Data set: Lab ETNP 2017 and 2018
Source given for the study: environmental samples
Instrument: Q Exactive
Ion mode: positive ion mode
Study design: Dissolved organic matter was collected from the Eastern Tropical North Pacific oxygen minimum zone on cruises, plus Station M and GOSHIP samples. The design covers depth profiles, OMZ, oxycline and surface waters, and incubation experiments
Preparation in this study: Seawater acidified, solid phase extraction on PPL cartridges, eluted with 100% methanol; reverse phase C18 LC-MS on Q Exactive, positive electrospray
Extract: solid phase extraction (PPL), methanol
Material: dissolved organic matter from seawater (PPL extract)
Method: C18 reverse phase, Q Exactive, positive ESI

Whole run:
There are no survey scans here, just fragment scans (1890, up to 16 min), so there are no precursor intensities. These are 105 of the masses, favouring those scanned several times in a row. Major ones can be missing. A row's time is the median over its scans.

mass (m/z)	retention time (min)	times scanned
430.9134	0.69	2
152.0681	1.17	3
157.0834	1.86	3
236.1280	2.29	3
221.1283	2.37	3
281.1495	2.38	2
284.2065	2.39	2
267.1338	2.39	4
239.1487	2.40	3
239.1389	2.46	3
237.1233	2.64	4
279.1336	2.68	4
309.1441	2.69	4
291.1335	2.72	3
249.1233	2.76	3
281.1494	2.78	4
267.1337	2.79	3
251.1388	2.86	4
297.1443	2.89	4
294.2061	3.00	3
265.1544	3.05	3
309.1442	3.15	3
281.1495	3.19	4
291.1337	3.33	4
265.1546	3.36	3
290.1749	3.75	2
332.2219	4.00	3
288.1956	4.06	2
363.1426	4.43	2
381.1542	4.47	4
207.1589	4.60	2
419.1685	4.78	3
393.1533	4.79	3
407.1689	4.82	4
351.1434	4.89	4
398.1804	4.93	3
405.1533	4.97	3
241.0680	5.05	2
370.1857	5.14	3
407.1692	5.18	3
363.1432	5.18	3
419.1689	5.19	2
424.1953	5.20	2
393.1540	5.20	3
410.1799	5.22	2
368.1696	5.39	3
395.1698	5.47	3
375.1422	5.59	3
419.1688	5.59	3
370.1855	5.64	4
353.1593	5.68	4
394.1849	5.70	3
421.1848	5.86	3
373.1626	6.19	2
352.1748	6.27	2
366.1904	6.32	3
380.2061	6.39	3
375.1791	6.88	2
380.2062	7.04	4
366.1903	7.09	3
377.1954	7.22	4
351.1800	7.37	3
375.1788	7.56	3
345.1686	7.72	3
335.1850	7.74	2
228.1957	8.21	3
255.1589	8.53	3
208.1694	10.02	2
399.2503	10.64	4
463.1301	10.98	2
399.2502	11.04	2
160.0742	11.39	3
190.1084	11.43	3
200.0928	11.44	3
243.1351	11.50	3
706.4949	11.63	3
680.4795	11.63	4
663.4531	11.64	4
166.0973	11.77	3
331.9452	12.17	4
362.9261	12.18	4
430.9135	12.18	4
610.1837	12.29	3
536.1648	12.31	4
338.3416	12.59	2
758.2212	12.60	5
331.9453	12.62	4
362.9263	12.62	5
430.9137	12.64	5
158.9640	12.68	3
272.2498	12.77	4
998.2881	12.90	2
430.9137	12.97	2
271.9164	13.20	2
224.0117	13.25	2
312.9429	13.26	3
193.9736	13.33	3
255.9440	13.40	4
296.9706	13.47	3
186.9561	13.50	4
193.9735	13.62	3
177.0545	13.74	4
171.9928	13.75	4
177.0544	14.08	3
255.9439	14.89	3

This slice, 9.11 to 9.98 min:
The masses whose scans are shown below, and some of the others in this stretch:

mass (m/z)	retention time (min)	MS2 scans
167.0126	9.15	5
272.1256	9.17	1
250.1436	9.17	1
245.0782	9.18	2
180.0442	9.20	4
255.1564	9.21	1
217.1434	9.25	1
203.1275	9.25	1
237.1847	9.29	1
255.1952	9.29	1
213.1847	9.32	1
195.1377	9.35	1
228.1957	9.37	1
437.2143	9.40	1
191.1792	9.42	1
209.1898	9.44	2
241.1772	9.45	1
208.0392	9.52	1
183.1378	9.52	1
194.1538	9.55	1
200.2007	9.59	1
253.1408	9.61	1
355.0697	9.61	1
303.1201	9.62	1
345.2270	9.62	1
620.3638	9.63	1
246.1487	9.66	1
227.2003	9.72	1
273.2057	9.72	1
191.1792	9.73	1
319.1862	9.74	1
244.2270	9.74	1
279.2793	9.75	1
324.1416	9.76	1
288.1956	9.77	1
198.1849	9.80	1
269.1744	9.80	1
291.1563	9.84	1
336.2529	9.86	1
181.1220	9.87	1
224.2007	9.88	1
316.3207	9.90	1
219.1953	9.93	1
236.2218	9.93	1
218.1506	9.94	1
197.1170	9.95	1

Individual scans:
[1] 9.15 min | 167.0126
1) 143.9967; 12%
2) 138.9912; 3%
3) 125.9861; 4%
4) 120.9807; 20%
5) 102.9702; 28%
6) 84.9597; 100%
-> Likely inorganic or metal-containing ion. Estimated probability 0.80.

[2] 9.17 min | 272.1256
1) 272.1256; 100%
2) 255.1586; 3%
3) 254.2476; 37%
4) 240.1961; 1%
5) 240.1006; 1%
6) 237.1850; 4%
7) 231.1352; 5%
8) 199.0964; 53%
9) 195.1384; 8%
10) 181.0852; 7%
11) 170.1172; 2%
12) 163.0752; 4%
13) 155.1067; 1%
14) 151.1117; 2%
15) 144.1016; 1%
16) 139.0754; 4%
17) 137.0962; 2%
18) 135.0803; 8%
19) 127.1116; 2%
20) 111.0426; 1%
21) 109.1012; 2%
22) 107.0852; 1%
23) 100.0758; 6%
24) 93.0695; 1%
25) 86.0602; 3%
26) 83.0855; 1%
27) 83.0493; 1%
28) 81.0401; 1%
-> Ion formula C14H19NNaO3+; adduct and structure open. Another ion of the same compound would help confirm this. Estimated probability 0.96.
Peak formulas, by exact mass:
- 272.1256 C14H19NNaO3+ (precursor)
- 199.0964 C11H14NNaO+•
- 195.1384 C12H19O2+ loss of C2NNaO
- 181.0852 C10H13O3+ loss of C4H6NNa
- 163.0752 C10H11O2+ loss of C4H8NNaO
- 151.1117 C10H15O+ loss of C4H4NNaO2
- 139.0754 C8H11O2+ loss of C6H8NNaO
- 137.0962 C9H13O+ loss of C5H6NNaO2
- 135.0803 C9H11O+ loss of C5H8NNaO2
- 127.1116 C8H15O+ loss of C6H4NNaO2
- 109.1012 C8H13+ loss of C6H6NNaO3
- 100.0758 C5H10NO+ loss of C9H9NaO2
- 86.0602 C4H8NO+ loss of C10H11NaO2

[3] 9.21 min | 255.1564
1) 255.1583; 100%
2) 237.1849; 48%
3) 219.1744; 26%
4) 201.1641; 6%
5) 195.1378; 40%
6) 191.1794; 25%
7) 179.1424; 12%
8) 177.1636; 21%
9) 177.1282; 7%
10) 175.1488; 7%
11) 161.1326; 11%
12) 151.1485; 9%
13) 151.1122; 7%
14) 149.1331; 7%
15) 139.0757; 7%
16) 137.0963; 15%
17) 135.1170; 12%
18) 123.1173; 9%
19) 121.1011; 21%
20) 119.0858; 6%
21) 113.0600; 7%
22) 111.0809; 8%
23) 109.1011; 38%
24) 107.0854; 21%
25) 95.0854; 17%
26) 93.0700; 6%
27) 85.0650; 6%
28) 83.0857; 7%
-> Small ions: 85.0650 C5H9O+, 83.0857 C6H11+. No formula scored well. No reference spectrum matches.

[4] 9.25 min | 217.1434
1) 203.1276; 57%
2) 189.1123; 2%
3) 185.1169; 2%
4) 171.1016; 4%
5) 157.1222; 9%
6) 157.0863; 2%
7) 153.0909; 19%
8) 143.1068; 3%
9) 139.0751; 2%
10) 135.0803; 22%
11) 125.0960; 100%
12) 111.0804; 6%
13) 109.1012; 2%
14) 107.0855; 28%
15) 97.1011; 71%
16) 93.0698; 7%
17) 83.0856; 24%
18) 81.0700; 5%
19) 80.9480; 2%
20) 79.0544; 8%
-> [M+H]+ of C11H20O4, probably Dimethyl azelate, COC(=O)CCCCCCCC(=O)OC. Estimated probability 0.71. Likely class: Fatty Acyls.
Ranked candidates for C11H20O4 [M+H]+:
- Dimethyl azelate, COC(=O)CCCCCCCC(=O)OC: 71%
- 10-Methoxy-10-oxodecanoic acid, COC(=O)CCCCCCCCC(=O)O: 4%
- not listed: 25%
Peak formulas, by exact mass:
- 203.1276 C10H19O4+ loss of CH2
- 171.1016 C9H15O3+ loss of C2H6O
- 157.1222 C9H17O2+ loss of C2H4O2
- 153.0909 C9H13O2+
- 135.0803 C9H11O+
- 125.0960 C8H13O+ loss of C3H8O3
- 111.0804 C7H11O+ loss of C4H10O3
- 107.0855 C8H11+
- 97.1011 C7H13+ loss of C4H8O4
- 93.0698 C7H9+
- 83.0856 C6H11+ loss of C5H10O4
- 81.0700 C6H9+ loss of C5H12O4
- 79.0544 C6H7+

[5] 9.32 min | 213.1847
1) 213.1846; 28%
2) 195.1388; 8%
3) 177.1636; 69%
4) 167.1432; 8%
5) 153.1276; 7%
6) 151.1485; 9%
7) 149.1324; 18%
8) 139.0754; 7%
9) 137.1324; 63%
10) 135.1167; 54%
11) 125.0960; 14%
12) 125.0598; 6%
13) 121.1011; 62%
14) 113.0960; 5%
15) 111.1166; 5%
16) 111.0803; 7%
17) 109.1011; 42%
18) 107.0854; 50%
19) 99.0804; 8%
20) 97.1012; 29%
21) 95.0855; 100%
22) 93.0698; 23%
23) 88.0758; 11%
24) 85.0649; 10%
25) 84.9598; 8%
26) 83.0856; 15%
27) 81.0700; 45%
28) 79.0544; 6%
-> C13H25O2+; most likely C13H24O2 as [M+H]+. No structure assigned. Estimated probability 0.90.
Peak formulas, by exact mass:
- 213.1846 C13H25O2+ (precursor)
- 177.1636 C13H21+ loss of 2 H2O
- 167.1432 C11H19O+ loss of C2H6O
- 153.1276 C10H17O+ loss of C3H8O
- 151.1485 C11H19+ loss of C2H6O2
- 149.1324 C11H17+
- 137.1324 C10H17+ loss of C3H8O2
- 135.1167 C10H15+
- 125.0960 C8H13O+ loss of C5H12O
- 113.0960 C7H13O+ loss of C6H12O
- 111.1166 C8H15+ loss of C5H10O2
- 111.0803 C7H11O+ loss of C6H14O
- 109.1011 C8H13+ loss of C5H12O2
- 107.0854 C8H11+
- 99.0804 C6H11O+ loss of C7H14O
- 97.1012 C7H13+ loss of C6H12O2
- 95.0855 C7H11+ loss of C6H14O2
- 93.0698 C7H9+
- 85.0649 C5H9O+ loss of C8H16O
- 83.0856 C6H11+ loss of C7H14O2
- 81.0700 C6H9+ loss of C7H16O2
- 79.0544 C6H7+

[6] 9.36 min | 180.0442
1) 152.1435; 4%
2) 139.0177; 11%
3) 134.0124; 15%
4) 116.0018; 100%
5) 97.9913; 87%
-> Likely calcium adduct ion: CaC6H10N3O+. Estimated probability 0.79.

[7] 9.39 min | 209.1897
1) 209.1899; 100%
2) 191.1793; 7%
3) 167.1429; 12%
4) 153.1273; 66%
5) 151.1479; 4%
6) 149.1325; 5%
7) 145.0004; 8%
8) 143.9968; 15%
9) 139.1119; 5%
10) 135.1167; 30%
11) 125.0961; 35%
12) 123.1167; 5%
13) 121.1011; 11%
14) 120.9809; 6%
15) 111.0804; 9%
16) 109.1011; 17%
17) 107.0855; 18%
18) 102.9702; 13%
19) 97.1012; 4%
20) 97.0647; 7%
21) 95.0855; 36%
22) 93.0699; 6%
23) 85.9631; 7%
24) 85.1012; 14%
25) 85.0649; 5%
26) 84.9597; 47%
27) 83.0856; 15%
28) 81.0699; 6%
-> Ion formula C14H25O+; adduct and structure open. Estimated probability 0.97.
Peak formulas, by exact mass:
- 209.1899 C14H25O+ (precursor)
- 191.1793 C14H23+ loss of H2O
- 167.1429 C11H19O+ loss of C3H6
- 153.1273 C10H17O+ loss of C4H8
- 151.1479 C11H19+ loss of C3H6O
- 149.1325 C11H17+ loss of C3H8O
- 139.1119 C9H15O+ loss of C5H10
- 135.1167 C10H15+ loss of C4H10O
- 125.0961 C8H13O+ loss of C6H12
- 123.1167 C9H15+ loss of C5H10O
- 121.1011 C9H13+ loss of C5H12O
- 111.0804 C7H11O+ loss of C7H14
- 109.1011 C8H13+ loss of C6H12O
- 107.0855 C8H11+ loss of C6H14O
- 97.1012 C7H13+ loss of C7H12O
- 97.0647 C6H9O+ loss of C8H16
- 95.0855 C7H11+ loss of C7H14O
- 93.0699 C7H9+ loss of C7H16O
- 85.1012 C6H13+ loss of C8H12O
- 85.0649 C5H9O+ loss of C9H16
- 83.0856 C6H11+ loss of C8H14O
- 81.0699 C6H9+ loss of C8H16O

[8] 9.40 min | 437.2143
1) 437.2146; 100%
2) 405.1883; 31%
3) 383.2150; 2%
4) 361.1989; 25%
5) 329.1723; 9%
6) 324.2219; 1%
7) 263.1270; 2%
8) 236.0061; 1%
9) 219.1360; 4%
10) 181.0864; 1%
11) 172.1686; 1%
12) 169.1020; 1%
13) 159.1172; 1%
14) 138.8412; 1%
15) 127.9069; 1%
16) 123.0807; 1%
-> C21H34NaO8+; most likely C21H34O8 as [M+Na]+. No structure assigned. Estimated probability 0.95.
Peak formulas, by exact mass:
- 437.2146 C21H34NaO8+ (precursor)
- 405.1883 C20H30NaO7+ loss of CH4O
- 361.1989 C19H30NaO5+ loss of C2H4O3
- 329.1723 C18H26NaO4+ loss of C3H8O4
- 263.1270 C15H19O4+
- 219.1360 C12H20NaO2+
- 181.0864 C10H13O3+
- 169.1020 C13H13+

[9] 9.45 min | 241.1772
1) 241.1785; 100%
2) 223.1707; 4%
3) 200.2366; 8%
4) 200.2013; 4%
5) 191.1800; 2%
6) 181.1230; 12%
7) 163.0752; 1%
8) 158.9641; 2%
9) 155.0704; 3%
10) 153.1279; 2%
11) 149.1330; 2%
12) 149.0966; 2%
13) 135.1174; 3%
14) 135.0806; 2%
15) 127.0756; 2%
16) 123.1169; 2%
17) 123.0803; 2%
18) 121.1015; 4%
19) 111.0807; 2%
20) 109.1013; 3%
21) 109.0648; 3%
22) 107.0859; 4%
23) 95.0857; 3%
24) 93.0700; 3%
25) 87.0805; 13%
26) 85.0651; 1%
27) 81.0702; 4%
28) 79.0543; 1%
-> Small ions: 87.0805 C5H11O+. No formula scored well. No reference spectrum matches.

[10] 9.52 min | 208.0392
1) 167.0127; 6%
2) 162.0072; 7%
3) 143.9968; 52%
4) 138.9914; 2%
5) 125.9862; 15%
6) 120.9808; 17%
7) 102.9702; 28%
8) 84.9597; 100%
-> Likely calcium adduct ion: CaC7H10N3O2+. Estimated probability 0.80.

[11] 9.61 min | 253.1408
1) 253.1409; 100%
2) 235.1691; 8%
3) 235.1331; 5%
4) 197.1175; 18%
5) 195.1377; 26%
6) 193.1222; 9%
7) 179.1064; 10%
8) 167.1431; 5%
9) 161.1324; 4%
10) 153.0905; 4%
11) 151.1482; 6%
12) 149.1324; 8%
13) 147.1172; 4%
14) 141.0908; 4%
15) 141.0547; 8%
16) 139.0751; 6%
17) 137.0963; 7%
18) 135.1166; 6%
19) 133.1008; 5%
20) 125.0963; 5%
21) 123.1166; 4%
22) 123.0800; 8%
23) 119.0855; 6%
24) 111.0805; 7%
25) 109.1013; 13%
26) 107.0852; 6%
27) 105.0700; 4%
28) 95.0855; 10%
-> Ion formula probably C12H22NaO4+. Estimated probability 0.55.
Peak formulas, by exact mass:
- 253.1409 C12H22NaO4+ (precursor)
- 197.1175 C11H17O3+
- 195.1377 C12H19O2+
- 193.1222 C12H17O2+
- 179.1064 C11H15O2+
- 167.1431 C11H19O+ loss of CH3NaO3
- 161.1324 C12H17+
- 153.0905 C9H13O2+
- 151.1482 C11H19+ loss of CH3NaO4
- 149.1324 C11H17+
- 147.1172 C11H15+
- 141.0908 C8H13O2+ loss of C4H9NaO2
- 141.0547 C7H9O3+
- 139.0751 C8H11O2+
- 137.0963 C9H13O+
- 135.1166 C10H15+
- 133.1008 C10H13+
- 125.0963 C8H13O+ loss of C4H9NaO3
- 123.1166 C9H15+ loss of C3H7NaO4
- 123.0800 C8H11O+
- 119.0855 C9H11+
- 111.0805 C7H11O+ loss of C5H11NaO3
- 109.1013 C8H13+ loss of C4H9NaO4
- 107.0852 C8H11+
- 105.0700 C8H9+
- 95.0855 C7H11+ loss of C5H11NaO4

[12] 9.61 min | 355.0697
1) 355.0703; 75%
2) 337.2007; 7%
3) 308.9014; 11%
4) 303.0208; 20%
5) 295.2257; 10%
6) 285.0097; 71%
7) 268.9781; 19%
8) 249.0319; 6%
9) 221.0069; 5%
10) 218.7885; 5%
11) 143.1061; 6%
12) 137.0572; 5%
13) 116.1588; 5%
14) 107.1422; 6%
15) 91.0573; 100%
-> Likely siloxane background ion. Estimated probability 0.95.

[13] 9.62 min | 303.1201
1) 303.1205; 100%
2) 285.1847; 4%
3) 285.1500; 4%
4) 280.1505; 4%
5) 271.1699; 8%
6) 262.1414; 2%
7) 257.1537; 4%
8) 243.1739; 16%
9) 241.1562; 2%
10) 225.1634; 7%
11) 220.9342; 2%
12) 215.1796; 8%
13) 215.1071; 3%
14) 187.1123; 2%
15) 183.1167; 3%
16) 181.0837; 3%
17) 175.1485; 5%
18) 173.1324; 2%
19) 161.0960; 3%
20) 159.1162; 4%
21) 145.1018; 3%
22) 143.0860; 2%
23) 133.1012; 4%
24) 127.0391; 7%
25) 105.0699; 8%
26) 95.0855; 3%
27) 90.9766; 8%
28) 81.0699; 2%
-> C15H20NaO5+; most likely C15H20O5 as [M+Na]+. No structure assigned.

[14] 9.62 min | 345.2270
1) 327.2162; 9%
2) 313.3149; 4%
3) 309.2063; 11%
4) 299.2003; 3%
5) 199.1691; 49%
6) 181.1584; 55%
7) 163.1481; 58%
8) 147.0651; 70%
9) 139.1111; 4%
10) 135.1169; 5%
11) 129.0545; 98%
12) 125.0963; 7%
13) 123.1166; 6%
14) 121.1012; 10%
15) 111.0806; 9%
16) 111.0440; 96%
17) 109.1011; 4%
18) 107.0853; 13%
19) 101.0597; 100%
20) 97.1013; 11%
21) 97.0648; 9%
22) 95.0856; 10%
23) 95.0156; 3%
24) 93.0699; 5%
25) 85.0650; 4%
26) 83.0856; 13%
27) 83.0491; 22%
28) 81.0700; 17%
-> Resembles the [M+H]+ spectrum of 3-hydroxylauroyl glutamic acid (CCCCCCCCCC(O)CC(=O)NC(CCC(=O)O)C(=O)O, m/z 346.2224); the precursor differs by +CH -N. (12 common, 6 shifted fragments) So [M+H]+ of C18H32O6. Treat the relationship as a lead only.
Peak formulas, by exact mass:
- 327.2162 C18H31O5+ loss of H2O
- 309.2063 C18H29O4+ loss of 2 H2O
- 181.1584 C12H21O+ loss of C6H12O5
- 163.1481 C12H19+ loss of C6H14O6
- 147.0651 C6H11O4+ loss of C12H22O2
- 135.1169 C10H15+
- 129.0545 C6H9O3+
- 125.0963 C8H13O+
- 123.1166 C9H15+
- 121.1012 C9H13+
- 111.0806 C7H11O+
- 109.1011 C8H13+
- 107.0853 C8H11+
- 101.0597 C5H9O2+
- 97.1013 C7H13+
- 97.0648 C6H9O+
- 95.0856 C7H11+
- 93.0699 C7H9+
- 85.0650 C5H9O+
- 83.0856 C6H11+
- 83.0491 C5H7O+
- 81.0700 C6H9+

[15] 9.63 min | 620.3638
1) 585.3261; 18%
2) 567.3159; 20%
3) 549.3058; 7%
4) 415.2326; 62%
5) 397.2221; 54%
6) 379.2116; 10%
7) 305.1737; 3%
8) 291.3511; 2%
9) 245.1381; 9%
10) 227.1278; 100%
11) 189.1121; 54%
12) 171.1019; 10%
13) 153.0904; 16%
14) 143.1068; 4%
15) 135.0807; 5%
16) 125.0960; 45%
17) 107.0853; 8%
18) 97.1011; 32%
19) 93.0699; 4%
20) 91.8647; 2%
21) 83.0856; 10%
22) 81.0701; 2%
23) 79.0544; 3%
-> Ion formula probably C30H54NO12+.
Peak formulas, by exact mass:
- 585.3261 C30H49O11+ loss of H2O + NH3
- 567.3159 C30H47O10+ loss of 2 H2O + NH3
- 549.3058 C30H45O9+
- 415.2326 C21H35O8+
- 397.2221 C21H33O7+
- 245.1381 C12H21O5+
- 227.1278 C12H19O4+
- 189.1121 C9H17O4+
- 171.1019 C9H15O3+
- 153.0904 C9H13O2+
- 135.0807 C9H11O+
- 125.0960 C8H13O+
- 107.0853 C8H11+
- 97.1011 C7H13+
- 83.0856 C6H11+

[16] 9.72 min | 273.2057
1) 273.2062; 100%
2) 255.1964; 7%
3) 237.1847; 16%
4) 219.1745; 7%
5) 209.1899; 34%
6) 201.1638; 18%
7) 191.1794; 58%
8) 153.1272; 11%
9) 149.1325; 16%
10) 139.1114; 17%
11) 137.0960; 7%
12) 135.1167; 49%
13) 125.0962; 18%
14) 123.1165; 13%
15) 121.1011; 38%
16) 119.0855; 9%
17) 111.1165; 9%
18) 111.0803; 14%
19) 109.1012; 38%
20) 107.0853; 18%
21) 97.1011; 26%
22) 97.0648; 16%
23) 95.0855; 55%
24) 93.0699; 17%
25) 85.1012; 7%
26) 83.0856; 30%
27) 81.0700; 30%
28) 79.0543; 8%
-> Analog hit: Brassylic acid | O=C(O)CCCCCCCCCCCC(=O)O | [M+H]+ | delta +28.0313 | +C2H4. 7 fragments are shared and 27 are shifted. That gives C15H28O4 ([M+H]+). Most simply C2H4 more (chain two carbons longer, or two methyls), position undetermined. The formula is firmer than the structure.
Peak formulas, by exact mass:
- 273.2062 C15H29O4+ (precursor)
- 255.1964 C15H27O3+ loss of H2O
- 237.1847 C15H25O2+ loss of 2 H2O
- 219.1745 C15H23O+ loss of 3 H2O
- 209.1899 C14H25O+ loss of CH2O2 + H2O
- 201.1638 C15H21+
- 191.1794 C14H23+
- 153.1272 C10H17O+ loss of C5H12O3
- 149.1325 C11H17+
- 139.1114 C9H15O+ loss of C6H14O3
- 135.1167 C10H15+
- 125.0962 C8H13O+ loss of C7H16O3
- 123.1165 C9H15+ loss of C6H14O4
- 121.1011 C9H13+
- 119.0855 C9H11+
- 111.1165 C8H15+ loss of C7H14O4
- 111.0803 C7H11O+ loss of C8H18O3
- 109.1012 C8H13+ loss of C7H16O4
- 107.0853 C8H11+
- 97.1011 C7H13+ loss of C8H16O4
- 97.0648 C6H9O+ loss of C9H20O3
- 95.0855 C7H11+ loss of C8H18O4
- 93.0699 C7H9+
- 85.1012 C6H13+ loss of C9H16O4
- 83.0856 C6H11+ loss of C9H18O4
- 81.0700 C6H9+ loss of C9H20O4
- 79.0543 C6H7+

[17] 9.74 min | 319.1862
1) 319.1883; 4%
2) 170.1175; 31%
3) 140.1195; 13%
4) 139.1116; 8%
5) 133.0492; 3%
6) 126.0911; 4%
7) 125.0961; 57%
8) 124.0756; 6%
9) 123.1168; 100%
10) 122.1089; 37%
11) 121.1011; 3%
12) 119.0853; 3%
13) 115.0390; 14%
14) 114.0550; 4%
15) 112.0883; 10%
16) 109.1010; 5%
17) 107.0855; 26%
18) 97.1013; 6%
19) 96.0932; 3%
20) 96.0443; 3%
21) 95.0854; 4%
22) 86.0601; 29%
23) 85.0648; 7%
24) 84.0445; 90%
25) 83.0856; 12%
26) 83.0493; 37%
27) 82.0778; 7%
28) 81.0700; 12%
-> C14H27N2O6+; most likely C14H23NO6 as [M+NH4]+. No structure assigned. Another ion of the same compound would help confirm this. Estimated probability 0.90.
Peak formulas, by exact mass:
- 319.1883 C14H27N2O6+ (precursor)
- 170.1175 C9H16NO2+ loss of C5H11NO4
- 139.1116 C9H15O+ loss of C5H12N2O5
- 125.0961 C8H13O+ loss of C6H14N2O5
- 124.0756 C7H10NO+ loss of C7H17NO5
- 123.1168 C9H15+ loss of C5H12N2O6
- 115.0390 C5H7O3+
- 109.1010 C8H13+
- 107.0855 C8H11+
- 97.1013 C7H13+
- 95.0854 C7H11+
- 86.0601 C4H8NO+
- 85.0648 C5H9O+
- 84.0445 C4H6NO+
- 83.0856 C6H11+
- 83.0493 C5H7O+
- 81.0700 C6H9+

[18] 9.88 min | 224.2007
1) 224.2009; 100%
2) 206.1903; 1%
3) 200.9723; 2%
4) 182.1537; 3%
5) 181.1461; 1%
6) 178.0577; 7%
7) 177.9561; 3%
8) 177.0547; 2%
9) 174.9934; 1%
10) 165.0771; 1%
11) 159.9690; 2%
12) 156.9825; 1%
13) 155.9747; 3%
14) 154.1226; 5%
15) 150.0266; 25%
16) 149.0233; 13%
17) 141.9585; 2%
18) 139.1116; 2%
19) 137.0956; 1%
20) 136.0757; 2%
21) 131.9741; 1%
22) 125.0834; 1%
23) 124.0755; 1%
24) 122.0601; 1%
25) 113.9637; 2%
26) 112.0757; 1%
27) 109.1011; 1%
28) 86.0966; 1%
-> Ion formula probably C14H26NO+.

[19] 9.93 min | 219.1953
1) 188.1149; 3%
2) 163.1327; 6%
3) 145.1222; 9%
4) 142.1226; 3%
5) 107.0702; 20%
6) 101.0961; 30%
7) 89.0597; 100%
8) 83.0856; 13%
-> Ion formula C12H27O3+; adduct and structure open. Estimated probability 1.00.
Peak formulas, by exact mass:
- 163.1327 C8H19O3+ loss of C4H8
- 145.1222 C8H17O2+ loss of C4H10O
- 107.0702 C4H11O3+ loss of C8H16
- 101.0961 C6H13O+ loss of C6H14O2
- 83.0856 C6H11+

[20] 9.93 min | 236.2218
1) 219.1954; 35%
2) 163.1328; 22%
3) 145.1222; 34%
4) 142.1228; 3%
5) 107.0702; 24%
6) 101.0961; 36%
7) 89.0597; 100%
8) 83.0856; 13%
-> [M+NH4]+ of C12H26O3, probably 1-[2-(2-butoxyethoxy)ethoxy]butane, CCCCOCCOCCOCCCC. Estimated probability 0.80.
Ranked candidates for C12H26O3 [M+NH4]+:
- 1-[2-(2-butoxyethoxy)ethoxy]butane, CCCCOCCOCCOCCCC: 80%
- not listed: 20%
Peak formulas, by exact mass:
- 219.1954 C12H27O3+ loss of NH3
- 163.1328 C8H19O3+ loss of C4H11N
- 107.0702 C4H11O3+ loss of C8H19N
- 101.0961 C6H13O+
- 83.0856 C6H11+

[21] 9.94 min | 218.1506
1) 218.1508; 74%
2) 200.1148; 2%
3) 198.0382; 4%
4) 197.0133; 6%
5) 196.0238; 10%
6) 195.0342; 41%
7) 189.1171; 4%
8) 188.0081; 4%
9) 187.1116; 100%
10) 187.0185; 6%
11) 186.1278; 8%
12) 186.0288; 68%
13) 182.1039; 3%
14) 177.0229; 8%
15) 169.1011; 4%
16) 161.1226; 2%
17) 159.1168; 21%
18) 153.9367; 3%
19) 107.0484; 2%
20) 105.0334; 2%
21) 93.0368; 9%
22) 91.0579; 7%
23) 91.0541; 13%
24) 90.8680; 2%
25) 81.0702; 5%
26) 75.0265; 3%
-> Small ions: 81.0702 C6H9+. No formula scored well. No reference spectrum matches.

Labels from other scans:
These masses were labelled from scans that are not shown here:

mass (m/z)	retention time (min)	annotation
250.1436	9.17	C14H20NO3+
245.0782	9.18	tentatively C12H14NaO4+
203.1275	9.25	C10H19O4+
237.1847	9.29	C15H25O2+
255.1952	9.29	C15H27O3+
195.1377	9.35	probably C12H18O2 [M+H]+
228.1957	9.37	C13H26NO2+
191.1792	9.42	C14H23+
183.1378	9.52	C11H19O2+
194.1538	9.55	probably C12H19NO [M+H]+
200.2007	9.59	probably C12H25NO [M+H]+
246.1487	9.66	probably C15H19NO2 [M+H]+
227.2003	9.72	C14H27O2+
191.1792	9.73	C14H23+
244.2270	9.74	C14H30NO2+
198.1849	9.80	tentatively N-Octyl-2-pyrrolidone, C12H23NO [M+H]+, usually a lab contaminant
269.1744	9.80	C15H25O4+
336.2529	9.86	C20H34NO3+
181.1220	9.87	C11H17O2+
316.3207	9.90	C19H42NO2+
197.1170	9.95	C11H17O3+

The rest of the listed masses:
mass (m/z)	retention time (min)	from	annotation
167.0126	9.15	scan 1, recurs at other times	probably an inorganic or metal-containing ion (perhaps background, or a peak's tail)
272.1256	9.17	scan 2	probably C14H19NNaO3+
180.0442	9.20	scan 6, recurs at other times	probably a calcium adduct ion (perhaps background, or a peak's tail)
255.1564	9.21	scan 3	unlabelled
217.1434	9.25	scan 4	likely Dimethyl azelate, C11H20O4 [M+H]+
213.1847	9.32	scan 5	probably C13H24O2 [M+H]+
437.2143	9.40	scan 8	probably C21H34O8 [M+Na]+
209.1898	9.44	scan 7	C14H25O+
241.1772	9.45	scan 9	unlabelled
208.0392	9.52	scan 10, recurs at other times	probably a calcium adduct ion (perhaps background, or a peak's tail)
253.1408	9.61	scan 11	tentatively C12H22NaO4+
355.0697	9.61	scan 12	probably a siloxane background ion
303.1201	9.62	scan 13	probably C15H20O5 [M+Na]+
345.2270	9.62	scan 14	probably C18H32O6 [M+H]+
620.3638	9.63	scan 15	tentatively C30H54NO12+
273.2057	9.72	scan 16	probably C15H28O4 [M+H]+
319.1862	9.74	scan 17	probably C14H23NO6 [M+NH4]+
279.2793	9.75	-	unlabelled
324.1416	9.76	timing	probably [M+Na]+ of the molecule that gives 319.1862 (C14H23NO6)
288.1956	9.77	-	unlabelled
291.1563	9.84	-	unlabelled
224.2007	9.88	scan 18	tentatively C14H26NO+
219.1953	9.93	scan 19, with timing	probably [M+H]+ of the molecule that gives 236.2218 (likely 1-[2-(2-butoxyethoxy)ethoxy]butane), usually a lab contaminant
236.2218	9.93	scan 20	likely 1-[2-(2-butoxyethoxy)ethoxy]butane, C12H26O3 [M+NH4]+, usually a lab contaminant
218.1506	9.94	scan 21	unlabelled

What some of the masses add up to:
- At 9.74 min, 2 masses probably come from one molecule, C14H23NO6: 319.1862 [M+NH4]+ and 324.1416 [M+Na]+.
- At 9.93 min, 2 masses probably come from one molecule, likely 1-[2-(2-butoxyethoxy)ethoxy]butane (C12H26O3), usually a lab contaminant: 236.2218 [M+NH4]+ and 219.1953 [M+H]+.